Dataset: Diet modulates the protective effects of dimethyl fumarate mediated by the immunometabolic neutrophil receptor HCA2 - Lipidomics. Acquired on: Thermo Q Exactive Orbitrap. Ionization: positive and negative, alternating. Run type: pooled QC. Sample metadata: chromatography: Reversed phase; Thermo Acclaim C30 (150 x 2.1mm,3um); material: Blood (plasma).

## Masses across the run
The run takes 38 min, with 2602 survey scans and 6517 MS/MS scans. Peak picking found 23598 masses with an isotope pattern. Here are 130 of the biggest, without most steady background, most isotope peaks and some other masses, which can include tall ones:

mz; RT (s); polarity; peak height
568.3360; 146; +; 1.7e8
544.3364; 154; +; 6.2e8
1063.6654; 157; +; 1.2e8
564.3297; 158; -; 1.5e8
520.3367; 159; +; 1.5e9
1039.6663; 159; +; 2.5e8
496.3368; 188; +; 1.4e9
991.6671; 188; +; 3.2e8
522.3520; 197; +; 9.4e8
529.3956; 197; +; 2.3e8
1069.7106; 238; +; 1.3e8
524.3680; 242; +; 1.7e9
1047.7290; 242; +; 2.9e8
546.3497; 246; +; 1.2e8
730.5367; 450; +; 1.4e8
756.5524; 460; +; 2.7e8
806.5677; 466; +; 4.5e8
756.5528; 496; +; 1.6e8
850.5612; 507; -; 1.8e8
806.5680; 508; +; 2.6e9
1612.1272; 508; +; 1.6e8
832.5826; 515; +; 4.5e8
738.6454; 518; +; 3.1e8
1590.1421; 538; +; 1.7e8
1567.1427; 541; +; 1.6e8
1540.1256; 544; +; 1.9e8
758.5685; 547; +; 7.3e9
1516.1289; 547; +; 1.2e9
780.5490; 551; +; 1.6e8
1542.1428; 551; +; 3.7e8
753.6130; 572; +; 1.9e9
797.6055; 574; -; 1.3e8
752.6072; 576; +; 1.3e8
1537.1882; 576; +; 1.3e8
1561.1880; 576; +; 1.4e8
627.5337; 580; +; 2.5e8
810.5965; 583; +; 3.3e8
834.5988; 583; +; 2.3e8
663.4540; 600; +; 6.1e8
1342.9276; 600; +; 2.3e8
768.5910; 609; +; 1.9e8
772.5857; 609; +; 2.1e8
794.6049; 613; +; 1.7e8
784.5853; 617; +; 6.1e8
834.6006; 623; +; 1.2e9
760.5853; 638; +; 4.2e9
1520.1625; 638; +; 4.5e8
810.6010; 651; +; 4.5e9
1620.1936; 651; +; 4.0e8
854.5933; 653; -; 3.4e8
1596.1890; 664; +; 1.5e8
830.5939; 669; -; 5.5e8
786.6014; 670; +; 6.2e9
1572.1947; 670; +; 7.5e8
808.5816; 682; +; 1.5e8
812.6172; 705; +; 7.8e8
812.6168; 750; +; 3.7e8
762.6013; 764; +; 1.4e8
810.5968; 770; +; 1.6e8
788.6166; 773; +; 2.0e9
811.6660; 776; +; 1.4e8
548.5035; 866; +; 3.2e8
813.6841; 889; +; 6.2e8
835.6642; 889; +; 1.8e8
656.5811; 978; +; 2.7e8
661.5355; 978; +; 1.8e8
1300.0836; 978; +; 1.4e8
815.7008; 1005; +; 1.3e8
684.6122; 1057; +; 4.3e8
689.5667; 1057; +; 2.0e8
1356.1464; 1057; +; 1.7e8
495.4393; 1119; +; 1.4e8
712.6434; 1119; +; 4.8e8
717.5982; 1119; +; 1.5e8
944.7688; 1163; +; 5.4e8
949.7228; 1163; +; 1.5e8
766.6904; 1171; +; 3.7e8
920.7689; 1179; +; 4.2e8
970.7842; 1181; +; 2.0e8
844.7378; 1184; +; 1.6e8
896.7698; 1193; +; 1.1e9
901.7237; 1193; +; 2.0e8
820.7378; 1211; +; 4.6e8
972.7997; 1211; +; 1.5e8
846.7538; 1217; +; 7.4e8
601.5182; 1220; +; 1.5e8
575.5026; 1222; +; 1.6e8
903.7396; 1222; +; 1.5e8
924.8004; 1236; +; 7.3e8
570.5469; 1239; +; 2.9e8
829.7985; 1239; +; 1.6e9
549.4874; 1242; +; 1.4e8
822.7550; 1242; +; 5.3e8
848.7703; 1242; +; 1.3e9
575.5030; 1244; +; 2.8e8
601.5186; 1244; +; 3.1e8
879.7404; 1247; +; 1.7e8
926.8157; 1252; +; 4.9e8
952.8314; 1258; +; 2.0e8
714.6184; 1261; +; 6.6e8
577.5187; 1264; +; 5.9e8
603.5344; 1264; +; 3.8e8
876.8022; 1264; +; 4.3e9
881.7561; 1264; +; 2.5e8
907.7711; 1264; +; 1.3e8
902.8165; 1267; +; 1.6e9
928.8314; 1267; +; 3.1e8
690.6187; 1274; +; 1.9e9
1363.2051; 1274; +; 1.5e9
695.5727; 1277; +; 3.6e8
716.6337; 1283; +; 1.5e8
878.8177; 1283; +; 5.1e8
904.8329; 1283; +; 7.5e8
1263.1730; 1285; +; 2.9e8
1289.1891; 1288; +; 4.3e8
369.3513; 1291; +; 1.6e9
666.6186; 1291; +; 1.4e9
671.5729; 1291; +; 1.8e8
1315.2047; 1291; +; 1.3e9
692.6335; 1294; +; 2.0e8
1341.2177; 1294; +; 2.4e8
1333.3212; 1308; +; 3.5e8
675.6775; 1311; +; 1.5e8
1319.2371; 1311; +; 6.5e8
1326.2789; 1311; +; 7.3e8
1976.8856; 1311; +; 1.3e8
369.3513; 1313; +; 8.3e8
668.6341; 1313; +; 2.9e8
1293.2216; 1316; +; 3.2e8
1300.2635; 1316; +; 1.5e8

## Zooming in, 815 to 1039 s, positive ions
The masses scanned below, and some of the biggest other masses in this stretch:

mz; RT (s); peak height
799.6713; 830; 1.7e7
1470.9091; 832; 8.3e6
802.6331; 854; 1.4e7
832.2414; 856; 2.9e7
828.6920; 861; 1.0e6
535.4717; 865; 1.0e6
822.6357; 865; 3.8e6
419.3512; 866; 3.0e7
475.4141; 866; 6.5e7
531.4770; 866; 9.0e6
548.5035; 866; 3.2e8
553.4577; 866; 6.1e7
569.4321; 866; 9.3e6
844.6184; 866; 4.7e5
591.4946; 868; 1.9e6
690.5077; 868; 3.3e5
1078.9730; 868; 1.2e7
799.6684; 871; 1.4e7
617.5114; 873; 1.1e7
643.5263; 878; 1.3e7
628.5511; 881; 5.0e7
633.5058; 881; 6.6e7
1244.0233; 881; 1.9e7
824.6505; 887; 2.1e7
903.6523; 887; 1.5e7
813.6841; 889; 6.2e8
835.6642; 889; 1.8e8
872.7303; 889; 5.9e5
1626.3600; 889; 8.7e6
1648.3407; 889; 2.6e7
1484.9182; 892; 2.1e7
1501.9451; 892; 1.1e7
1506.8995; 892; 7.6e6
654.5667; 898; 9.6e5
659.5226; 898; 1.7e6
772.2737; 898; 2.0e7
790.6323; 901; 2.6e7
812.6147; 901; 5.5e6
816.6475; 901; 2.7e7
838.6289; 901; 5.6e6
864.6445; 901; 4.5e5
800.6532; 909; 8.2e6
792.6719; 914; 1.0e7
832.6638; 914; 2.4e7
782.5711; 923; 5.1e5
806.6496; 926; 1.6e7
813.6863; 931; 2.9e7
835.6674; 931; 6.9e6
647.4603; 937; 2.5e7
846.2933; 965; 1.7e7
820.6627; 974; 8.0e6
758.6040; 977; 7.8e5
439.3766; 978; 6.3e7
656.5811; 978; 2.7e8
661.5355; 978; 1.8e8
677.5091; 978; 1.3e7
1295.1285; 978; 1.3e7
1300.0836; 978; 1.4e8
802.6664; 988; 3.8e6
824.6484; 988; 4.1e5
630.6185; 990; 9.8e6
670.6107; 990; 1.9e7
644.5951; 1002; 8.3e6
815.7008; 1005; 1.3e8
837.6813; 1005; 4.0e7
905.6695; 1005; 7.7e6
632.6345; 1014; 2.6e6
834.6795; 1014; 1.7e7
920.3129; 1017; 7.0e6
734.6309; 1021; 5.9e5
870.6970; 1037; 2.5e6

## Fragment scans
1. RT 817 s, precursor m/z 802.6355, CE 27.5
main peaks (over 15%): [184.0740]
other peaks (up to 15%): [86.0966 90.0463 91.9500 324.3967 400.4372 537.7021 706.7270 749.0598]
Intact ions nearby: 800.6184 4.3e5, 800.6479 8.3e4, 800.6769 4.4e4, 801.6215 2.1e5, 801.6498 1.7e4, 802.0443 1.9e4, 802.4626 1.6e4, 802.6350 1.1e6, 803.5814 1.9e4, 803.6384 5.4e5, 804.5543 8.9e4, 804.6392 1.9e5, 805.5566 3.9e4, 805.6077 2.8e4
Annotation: Level 3: PC 37:1 | C45H88NO8P | [M+H]+.
Assigned peaks:
184.0740: C5H15NO4P+

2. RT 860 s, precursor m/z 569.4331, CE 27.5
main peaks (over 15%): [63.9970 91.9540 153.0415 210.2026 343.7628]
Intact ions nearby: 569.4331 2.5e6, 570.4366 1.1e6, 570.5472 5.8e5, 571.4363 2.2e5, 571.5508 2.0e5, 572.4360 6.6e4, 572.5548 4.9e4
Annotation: The ion is C35H62KO3+. Another ion of the same compound would help confirm this. Much of the strong signal is not assigned to this ion.

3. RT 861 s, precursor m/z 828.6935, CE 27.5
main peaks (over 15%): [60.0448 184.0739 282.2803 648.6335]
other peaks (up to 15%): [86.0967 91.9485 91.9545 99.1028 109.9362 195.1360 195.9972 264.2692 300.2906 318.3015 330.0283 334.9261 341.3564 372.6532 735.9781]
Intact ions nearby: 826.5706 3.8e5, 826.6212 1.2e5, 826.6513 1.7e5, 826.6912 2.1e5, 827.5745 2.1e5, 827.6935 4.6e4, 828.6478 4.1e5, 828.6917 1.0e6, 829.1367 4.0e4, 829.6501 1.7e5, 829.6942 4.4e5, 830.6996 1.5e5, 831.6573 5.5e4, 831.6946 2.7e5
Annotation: Precursor loses C6H12O6 to 648.6335. Low-mass fragments fit 60.0448 C2H6NO+.

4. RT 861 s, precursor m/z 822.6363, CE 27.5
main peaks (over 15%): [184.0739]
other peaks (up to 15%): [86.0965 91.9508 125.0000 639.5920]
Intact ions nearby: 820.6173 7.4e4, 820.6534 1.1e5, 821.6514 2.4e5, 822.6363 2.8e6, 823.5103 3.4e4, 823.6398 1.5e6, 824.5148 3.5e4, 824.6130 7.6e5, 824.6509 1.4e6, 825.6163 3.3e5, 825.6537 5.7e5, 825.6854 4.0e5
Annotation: Level 3: PC O-40:5 | C48H88NO7P | [M+H]+.
Assigned peaks:
86.0965: C5H12N+
184.0739: C5H15NO4P+

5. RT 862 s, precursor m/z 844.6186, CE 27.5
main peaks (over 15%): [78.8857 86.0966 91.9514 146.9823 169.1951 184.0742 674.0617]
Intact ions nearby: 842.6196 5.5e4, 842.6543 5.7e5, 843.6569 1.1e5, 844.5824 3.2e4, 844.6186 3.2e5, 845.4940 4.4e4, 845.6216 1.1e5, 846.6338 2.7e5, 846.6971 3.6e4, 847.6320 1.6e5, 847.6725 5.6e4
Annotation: Comes out with scan 4, and together they fit one molecule, C48H88NO7P, as [M+H]+ there and [M+Na]+ here. The ion is then C48H88NNaO7P+.
Assigned peaks:
86.0966: C5H12N+
146.9823: C2H5NaO4P+
169.1951: C12H25+

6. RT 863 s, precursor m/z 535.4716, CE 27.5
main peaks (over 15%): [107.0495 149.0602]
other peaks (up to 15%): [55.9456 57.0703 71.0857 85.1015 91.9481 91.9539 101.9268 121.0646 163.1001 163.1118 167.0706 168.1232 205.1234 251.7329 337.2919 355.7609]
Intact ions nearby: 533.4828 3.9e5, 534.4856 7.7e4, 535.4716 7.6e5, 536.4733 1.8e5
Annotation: Formula candidates: C34H63O4+ 0.85. Under C34H63O4+: fragment formulas: 167.0706 C9H11O3+, 163.1118 C11H15O+, 149.0602 C9H9O2+, 107.0495 C7H7O+, 85.1015 C6H13+, 71.0857 C5H11+, 57.0703 C4H9+.

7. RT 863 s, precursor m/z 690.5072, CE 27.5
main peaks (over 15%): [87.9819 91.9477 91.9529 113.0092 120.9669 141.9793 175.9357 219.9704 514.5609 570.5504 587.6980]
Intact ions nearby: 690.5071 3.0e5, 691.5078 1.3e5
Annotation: Likely inorganic or metal-containing ion. Confidence 0.65.

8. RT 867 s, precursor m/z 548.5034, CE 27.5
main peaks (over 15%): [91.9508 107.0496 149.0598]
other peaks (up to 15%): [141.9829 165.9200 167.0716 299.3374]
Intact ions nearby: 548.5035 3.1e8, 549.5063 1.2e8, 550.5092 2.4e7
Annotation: Comes out with scan 2, and together they fit one molecule, C35H62O3, as [M+K]+ there and [M+NH4]+ here. Likely Irganox 1076, CCCCCCCCCCCCCCCCCCOC(=O)CCc1cc(C(C)(C)C)c(O)c(C(C)(C)C)c1 or a close isomer (C35H62O3, [M+NH4]+). Confidence 0.78.
Assigned peaks:
107.0496: C7H7O+
149.0598: C9H9O2+
167.0716: C9H11O3+

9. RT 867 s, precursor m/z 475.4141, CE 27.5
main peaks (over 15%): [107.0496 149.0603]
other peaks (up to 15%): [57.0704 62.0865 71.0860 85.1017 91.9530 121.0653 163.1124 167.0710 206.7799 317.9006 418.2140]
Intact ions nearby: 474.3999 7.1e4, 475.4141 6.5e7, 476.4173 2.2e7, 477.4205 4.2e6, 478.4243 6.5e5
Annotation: Likely octadecyl 3-(3-tert-butyl-4-hydroxyphenyl)propanoate, CCCCCCCCCCCCCCCCCCOC(=O)CCc1ccc(O)c(C(C)(C)C)c1 or a close isomer (C31H54O3, [M+H]+). Confidence 0.71.
Assigned peaks:
57.0704: C4H9+
71.0860: C5H11+
107.0496: C7H7O+
149.0603: C9H9O2+
163.1124: C11H15O+

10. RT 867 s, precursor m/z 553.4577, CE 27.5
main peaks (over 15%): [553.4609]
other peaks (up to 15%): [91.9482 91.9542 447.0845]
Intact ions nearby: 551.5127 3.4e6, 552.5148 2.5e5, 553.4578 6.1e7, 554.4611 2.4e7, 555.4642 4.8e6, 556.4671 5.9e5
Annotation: Elutes with scan 8, and the two masses fit one molecule, C35H62O3, as [M+NH4]+ there and [M+Na]+ here. The ion is then C35H62NaO3+.

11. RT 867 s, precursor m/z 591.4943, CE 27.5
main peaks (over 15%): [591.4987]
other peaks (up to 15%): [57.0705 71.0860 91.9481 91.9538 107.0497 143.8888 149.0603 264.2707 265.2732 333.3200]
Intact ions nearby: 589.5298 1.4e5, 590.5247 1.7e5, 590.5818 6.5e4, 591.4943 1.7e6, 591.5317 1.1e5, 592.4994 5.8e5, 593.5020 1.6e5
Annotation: The ion is C35H68NaO5+. This scan alone may not settle the call.

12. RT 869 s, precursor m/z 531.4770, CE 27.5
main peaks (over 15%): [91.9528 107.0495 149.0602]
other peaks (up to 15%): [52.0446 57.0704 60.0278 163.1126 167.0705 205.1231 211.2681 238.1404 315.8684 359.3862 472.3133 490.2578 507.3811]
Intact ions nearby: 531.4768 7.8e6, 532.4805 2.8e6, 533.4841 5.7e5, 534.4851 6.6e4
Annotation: Comes out with scan 8, and together they fit one molecule, C35H62O3, as [M+NH4]+ there and [M+H]+ here. Likely Irganox 1076, CCCCCCCCCCCCCCCCCCOC(=O)CCc1cc(C(C)(C)C)c(O)c(C(C)(C)C)c1 or a close isomer (C35H62O3, [M+H]+). Confidence 0.74.
Assigned peaks:
57.0704: C4H9+
107.0495: C7H7O+
149.0602: C9H9O2+
163.1126: C11H15O+
167.0705: C9H11O3+
205.1231: C13H17O2+

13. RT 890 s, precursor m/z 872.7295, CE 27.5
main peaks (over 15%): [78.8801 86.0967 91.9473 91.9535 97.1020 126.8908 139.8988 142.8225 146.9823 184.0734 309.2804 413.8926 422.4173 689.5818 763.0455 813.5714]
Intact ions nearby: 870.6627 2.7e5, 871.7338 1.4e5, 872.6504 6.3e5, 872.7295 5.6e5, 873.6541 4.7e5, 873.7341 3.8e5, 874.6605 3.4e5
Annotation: Low-mass fragments fit 97.1020 C7H13+, 86.0967 C5H12N+. The spectrum may be mixed.

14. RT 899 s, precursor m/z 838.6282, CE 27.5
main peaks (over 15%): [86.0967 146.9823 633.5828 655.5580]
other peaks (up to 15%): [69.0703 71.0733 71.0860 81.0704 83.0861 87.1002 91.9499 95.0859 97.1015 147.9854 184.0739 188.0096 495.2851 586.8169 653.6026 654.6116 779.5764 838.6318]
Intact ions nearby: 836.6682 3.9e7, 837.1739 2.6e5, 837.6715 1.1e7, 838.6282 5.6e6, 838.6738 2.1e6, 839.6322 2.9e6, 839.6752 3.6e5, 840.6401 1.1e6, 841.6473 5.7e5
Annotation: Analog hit: PC 34:1 | [M+Na]+ | delta +56.0626 | +C4H8. Likely C46H90NO8P, observed as [M+Na]+. Reads as C4H8 more (longer chain). The formula is firmer than the structure.
Assigned peaks:
71.0860: C5H11+
81.0704: C6H9+
83.0861: C6H11+
86.0967: C5H12N+
95.0859: C7H11+
97.1015: C7H13+
146.9823: C2H5NaO4P+
838.6318: C46H90NNaO8P+ precursor

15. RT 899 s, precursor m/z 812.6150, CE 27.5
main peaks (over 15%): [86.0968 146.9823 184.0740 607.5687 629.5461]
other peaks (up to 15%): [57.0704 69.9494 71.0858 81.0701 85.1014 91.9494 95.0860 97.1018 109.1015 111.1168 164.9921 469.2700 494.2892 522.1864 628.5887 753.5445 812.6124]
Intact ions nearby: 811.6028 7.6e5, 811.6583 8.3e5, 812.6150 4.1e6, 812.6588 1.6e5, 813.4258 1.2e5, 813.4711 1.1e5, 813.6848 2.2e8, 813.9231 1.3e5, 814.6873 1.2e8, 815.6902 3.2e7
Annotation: [M+Na]+ of PC 36:0, C44H88NO8P. Another ion of the same compound would help confirm this. Confidence 0.93.
Assigned peaks:
71.0858: C5H11+
86.0968: C5H12N+
146.9823: C2H5NaO4P+
469.2700: C23H43NaO6P+
753.5445: C41H79NaO8P+
812.6124: C44H88NNaO8P+ precursor

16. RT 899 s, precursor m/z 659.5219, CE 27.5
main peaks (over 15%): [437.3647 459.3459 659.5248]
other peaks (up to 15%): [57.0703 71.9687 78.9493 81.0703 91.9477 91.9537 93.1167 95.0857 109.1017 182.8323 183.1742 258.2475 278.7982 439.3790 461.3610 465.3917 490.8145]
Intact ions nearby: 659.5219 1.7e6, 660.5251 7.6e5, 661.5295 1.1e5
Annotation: Ion formula probably C39H72NaO6+.
Assigned peaks:
57.0703: C4H9+
81.0703: C6H9+
95.0857: C7H11+
109.1017: C8H13+
183.1742: C12H23O+
459.3459: C27H48NaO4+
465.3917: C27H54NaO4+
659.5248: C39H72NaO6+ precursor

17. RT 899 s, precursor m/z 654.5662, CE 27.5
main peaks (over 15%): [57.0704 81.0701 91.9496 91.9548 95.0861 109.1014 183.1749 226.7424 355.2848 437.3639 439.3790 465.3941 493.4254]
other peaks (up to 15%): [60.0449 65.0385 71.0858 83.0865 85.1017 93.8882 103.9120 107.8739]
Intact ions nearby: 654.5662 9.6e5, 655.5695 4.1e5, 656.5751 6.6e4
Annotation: The ion is C39H76NO6+. Confidence 1.00.
Assigned peaks:
57.0704: C4H9+
65.0385: C5H5+
71.0858: C5H11+
81.0701: C6H9+
83.0865: C6H11+
85.1017: C6H13+
95.0861: C7H11+
109.1014: C8H13+
183.1749: C12H23O+
355.2848: C21H39O4+
437.3639: C27H49O4+
439.3790: C27H51O4+
465.3941: C29H53O4+
493.4254: C31H57O4+

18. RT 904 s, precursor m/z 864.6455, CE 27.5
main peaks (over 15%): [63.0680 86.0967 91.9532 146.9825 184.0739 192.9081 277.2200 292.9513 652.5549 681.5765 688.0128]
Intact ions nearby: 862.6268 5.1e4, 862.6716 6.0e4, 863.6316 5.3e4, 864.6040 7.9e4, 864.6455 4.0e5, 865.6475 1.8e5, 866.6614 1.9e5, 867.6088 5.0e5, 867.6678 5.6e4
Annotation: [M+Na]+ of PC 40:2, C48H92NO8P. Another ion of the same compound would help confirm this. Confidence 0.92.
Assigned peaks:
86.0967: C5H12N+
146.9825: C2H5NaO4P+

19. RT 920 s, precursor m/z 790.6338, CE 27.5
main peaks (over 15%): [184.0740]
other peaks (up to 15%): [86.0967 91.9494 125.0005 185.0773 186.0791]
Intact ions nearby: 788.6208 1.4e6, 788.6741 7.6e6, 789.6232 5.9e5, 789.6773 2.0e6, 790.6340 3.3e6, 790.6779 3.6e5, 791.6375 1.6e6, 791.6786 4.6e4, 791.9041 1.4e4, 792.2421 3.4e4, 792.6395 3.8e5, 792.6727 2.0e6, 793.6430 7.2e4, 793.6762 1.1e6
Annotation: This mass peaks at the same time as that of scan 15, and the two masses fit one molecule, C44H88NO8P, as [M+Na]+ there and [M+H]+ here. Level 3: PC 36:0 | C44H88NO8P | [M+H]+. Sum composition; the individual chains are not resolved.
Assigned peaks:
184.0740: C5H15NO4P+

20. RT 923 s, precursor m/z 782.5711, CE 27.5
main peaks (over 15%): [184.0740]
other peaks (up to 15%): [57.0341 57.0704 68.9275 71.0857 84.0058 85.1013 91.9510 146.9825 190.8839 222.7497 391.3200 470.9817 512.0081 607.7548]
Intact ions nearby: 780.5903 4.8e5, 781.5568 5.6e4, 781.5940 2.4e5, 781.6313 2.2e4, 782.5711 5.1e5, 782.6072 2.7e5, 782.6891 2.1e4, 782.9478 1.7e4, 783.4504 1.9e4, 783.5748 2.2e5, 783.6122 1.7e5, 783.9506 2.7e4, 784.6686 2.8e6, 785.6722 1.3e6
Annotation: C44H81NO8P+; most likely C44H80NO8P as [M+H]+. No structure assigned. Confidence 0.95.
Assigned peaks:
57.0704: C4H9+
71.0857: C5H11+
85.1013: C6H13+
184.0740: C5H15NO4P+
391.3200: C25H43O3+

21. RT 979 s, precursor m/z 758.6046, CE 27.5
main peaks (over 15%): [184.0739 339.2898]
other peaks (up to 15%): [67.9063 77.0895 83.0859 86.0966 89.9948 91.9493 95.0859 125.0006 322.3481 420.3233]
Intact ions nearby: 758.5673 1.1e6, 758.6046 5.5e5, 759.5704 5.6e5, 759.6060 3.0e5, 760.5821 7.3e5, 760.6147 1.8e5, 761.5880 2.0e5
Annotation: The ion is C43H85NO7P+. Confidence 0.99.
Assigned peaks:
184.0739: C5H15NO4P+
339.2898: C21H39O3+
420.3233: C22H47NO4P+

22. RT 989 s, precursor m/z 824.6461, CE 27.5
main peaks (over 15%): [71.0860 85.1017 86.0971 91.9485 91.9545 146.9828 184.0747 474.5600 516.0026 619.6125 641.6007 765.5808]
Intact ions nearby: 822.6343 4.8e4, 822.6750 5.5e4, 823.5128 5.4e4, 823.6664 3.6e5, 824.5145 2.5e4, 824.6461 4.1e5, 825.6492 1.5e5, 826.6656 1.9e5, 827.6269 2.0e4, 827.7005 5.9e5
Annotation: Probably PC O-38:1, C46H92NO7P, as [M+Na]+. Another ion of the same compound would help confirm this. Confidence 0.76.
Assigned peaks:
71.0860: C5H11+
85.1017: C6H13+
86.0971: C5H12N+
146.9828: C2H5NaO4P+
765.5808: C43H83NaO7P+

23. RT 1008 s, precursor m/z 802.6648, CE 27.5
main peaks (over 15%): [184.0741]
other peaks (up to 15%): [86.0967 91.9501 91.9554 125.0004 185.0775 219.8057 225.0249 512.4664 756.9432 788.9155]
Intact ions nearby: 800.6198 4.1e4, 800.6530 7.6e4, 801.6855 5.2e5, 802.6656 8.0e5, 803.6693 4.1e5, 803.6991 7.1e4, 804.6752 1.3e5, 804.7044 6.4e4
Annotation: This mass peaks at the same time as that of scan 22, and the two masses fit one molecule, C46H92NO7P, as [M+Na]+ there and [M+H]+ here. [M+H]+ of PC O-38:1, C46H92NO7P (rule-based lipid annotation).
Assigned peaks:
184.0741: C5H15NO4P+

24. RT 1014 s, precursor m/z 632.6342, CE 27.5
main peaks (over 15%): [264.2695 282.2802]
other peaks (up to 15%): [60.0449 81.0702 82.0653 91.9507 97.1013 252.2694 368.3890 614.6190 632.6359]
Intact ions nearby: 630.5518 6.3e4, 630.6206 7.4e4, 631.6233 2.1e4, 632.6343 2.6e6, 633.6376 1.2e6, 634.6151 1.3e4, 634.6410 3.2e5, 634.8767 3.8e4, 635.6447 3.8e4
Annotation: The ion is C42H82NO2+. Confidence 1.00. Likely class: Sphingolipids.
Assigned peaks:
252.2694: C17H34N+
264.2695: C18H34N+
282.2802: C18H36NO+
632.6359: C42H82NO2+ precursor

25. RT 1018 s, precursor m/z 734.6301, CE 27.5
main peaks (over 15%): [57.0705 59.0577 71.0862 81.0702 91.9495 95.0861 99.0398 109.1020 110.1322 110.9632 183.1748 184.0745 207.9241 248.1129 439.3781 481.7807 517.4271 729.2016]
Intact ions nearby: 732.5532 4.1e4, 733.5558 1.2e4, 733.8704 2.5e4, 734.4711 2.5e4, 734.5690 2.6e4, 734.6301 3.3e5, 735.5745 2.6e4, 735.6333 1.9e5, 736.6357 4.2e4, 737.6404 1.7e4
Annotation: Level 4: C45H84NO6+.
Assigned peaks:
57.0705: C4H9+
71.0862: C5H11+
81.0702: C6H9+
95.0861: C7H11+
109.1020: C8H13+
183.1748: C12H23O+
248.1129: C10H18NO6+
439.3781: C27H51O4+
517.4271: C33H57O4+

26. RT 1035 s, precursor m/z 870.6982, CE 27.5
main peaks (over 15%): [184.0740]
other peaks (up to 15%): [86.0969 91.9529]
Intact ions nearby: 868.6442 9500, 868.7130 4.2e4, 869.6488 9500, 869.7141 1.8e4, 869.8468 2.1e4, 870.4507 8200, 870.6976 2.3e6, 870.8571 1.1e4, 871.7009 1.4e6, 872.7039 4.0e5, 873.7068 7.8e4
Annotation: [M+H]+ of PC 42:2, C50H96NO8P. Confidence 1.00.
Assigned peaks:
86.0969: C5H12N+
184.0740: C5H15NO4P+

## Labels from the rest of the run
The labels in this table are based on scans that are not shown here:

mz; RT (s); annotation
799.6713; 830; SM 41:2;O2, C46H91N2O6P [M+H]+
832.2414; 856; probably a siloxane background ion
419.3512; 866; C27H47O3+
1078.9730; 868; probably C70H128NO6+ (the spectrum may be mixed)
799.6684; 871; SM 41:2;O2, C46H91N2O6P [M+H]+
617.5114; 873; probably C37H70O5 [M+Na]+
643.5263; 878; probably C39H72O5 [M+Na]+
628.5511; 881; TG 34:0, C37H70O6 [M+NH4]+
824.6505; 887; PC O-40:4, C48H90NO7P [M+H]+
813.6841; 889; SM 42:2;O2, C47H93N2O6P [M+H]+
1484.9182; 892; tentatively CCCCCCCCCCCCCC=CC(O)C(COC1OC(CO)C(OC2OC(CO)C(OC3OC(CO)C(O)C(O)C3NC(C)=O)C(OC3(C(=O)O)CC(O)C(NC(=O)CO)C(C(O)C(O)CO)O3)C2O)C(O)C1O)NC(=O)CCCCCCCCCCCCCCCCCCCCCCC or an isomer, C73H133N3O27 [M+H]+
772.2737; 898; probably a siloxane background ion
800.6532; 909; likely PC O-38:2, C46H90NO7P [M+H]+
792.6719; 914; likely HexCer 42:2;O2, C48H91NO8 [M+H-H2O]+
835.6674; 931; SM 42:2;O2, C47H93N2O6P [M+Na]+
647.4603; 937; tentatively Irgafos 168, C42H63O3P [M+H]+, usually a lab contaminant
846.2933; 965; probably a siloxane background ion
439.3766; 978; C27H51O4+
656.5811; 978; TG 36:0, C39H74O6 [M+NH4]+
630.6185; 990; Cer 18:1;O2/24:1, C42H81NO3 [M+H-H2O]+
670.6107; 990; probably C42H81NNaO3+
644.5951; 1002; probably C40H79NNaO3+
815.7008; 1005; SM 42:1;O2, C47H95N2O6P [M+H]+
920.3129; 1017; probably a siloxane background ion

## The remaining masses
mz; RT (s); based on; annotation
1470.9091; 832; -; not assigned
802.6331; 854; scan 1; PC 37:1, C45H88NO8P [M+H]+
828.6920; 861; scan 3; not assigned
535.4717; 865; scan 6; not assigned
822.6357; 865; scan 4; PC O-40:5, C48H88NO7P [M+H]+
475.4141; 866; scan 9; likely octadecyl 3-(3-tert-butyl-4-hydroxyphenyl)propanoate or an isomer, C31H54O3 [M+H]+, usually a lab contaminant
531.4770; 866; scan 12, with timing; probably [M+H]+ of the molecule that gives 548.5035 (likely Irganox 1076 or an isomer), usually a lab contaminant
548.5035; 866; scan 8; likely Irganox 1076 or an isomer, C35H62O3 [M+NH4]+, usually a lab contaminant
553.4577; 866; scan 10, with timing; probably [M+Na]+ of the molecule that gives 548.5035 (likely Irganox 1076 or an isomer), usually a lab contaminant
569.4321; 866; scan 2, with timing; probably [M+K]+ of the molecule that gives 548.5035 (likely Irganox 1076 or an isomer), usually a lab contaminant
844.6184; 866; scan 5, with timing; probably [M+Na]+ of the molecule that gives 822.6357 (PC O-40:5)
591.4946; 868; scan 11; probably C35H68NaO5+
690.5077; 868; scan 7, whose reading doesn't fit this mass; not assigned
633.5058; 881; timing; probably [M+Na]+ of the molecule that gives 628.5511 (TG 34:0)
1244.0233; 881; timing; probably [2M+Na]+ of the molecule that gives 628.5511 (TG 34:0)
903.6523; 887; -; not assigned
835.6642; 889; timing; probably [M+Na]+ of the molecule that gives 813.6841 (SM 42:2;O2)
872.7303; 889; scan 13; not assigned
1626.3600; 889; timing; probably [2M+H]+ of the molecule that gives 813.6841 (SM 42:2;O2)
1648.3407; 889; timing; probably [2M+Na]+ of the molecule that gives 813.6841 (SM 42:2;O2)
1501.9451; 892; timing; probably [M+NH4]+ of the molecule that gives 1484.9182 (C73H133N3O27)
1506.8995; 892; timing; probably [M+Na]+ of the molecule that gives 1484.9182 (C73H133N3O27)
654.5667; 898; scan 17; C39H76NO6+
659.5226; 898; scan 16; tentatively C39H72NaO6+
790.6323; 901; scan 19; PC 36:0, C44H88NO8P [M+H]+
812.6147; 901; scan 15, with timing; probably [M+Na]+ of the molecule that gives 790.6323 (PC 36:0)
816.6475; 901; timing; probably [M+H]+ of the molecule that gives 838.6289 (C46H90NO8P)
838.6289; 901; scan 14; probably C46H90NO8P [M+Na]+
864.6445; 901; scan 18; likely PC 40:2, C48H92NO8P [M+Na]+
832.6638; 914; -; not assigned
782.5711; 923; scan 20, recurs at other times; probably C44H80NO8P [M+H]+ (perhaps background, or a peak's tail)
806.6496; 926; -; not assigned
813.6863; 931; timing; probably [M+H]+ of the molecule that gives 835.6674 (SM 42:2;O2)
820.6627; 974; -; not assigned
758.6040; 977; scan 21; C43H85NO7P+
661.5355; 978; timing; probably [M+Na]+ of the molecule that gives 656.5811 (TG 36:0)
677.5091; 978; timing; probably [M+K]+ of the molecule that gives 656.5811 (TG 36:0)
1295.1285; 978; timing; probably [2M+NH4]+ of the molecule that gives 656.5811 (TG 36:0)
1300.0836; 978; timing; probably [2M+Na]+ of the molecule that gives 656.5811 (TG 36:0)
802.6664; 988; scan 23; PC O-38:1, C46H92NO7P [M+H]+
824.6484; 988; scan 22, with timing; probably [M+Na]+ of the molecule that gives 802.6664 (PC O-38:1)
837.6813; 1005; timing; probably [M+Na]+ of the molecule that gives 815.7008 (SM 42:1;O2)
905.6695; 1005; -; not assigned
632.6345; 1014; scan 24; C42H82NO2+
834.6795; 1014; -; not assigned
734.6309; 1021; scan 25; C45H84NO6+
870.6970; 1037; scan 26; PC 42:2, C50H96NO8P [M+H]+

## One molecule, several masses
- At 865 s, 2 masses probably come from one molecule, PC O-40:5 (C48H88NO7P): 822.6357 [M+H]+ and 844.6184 [M+Na]+.
- At 866 s, 4 masses probably come from one molecule, likely Irganox 1076 or an isomer (C35H62O3), usually a lab contaminant: 548.5035 [M+NH4]+, 531.4770 [M+H]+, 553.4577 [M+Na]+ and 569.4321 [M+K]+.
- At 881 s, 3 masses probably come from one molecule, TG 34:0 (C37H70O6): 628.5511 [M+NH4]+, 633.5058 [M+Na]+ and 1244.0233 [2M+Na]+.
- At 889 s, 4 masses probably come from one molecule, SM 42:2;O2 (C47H93N2O6P): 813.6841 [M+H]+, 835.6642 [M+Na]+, 1626.3600 [2M+H]+ and 1648.3407 [2M+Na]+.
- At 892 s, 3 masses probably come from one molecule, tentatively CCCCCCCCCCCCCC=CC(O)C(COC1OC(CO)C(OC2OC(CO)C(OC3OC(CO)C(O)C(O)C3NC(C)=O)C(OC3(C(=O)O)CC(O)C(NC(=O)CO)C(C(O)C(O)CO)O3)C2O)C(O)C1O)NC(=O)CCCCCCCCCCCCCCCCCCCCCCC or an isomer (C73H133N3O27): 1484.9182 [M+H]+, 1506.8995 [M+Na]+ and 1501.9451 [M+NH4]+.
- At 901 s, 2 masses probably come from one molecule, PC 36:0 (C44H88NO8P): 790.6323 [M+H]+ and 812.6147 [M+Na]+.
- At 901 s, 2 masses probably come from one molecule, C46H90NO8P: 838.6289 [M+Na]+ and 816.6475 [M+H]+.
- At 931 s, 2 masses probably come from one molecule, SM 42:2;O2 (C47H93N2O6P): 835.6674 [M+Na]+ and 813.6863 [M+H]+.
- At 978 s, 5 masses probably come from one molecule, TG 36:0 (C39H74O6): 656.5811 [M+NH4]+, 661.5355 [M+Na]+, 677.5091 [M+K]+, 1300.0836 [2M+Na]+ and 1295.1285 [2M+NH4]+.
- At 988 s, 2 masses probably come from one molecule, PC O-38:1 (C46H92NO7P): 802.6664 [M+H]+ and 824.6484 [M+Na]+.
- At 1005 s, 2 masses probably come from one molecule, SM 42:1;O2 (C47H95N2O6P): 815.7008 [M+H]+ and 837.6813 [M+Na]+.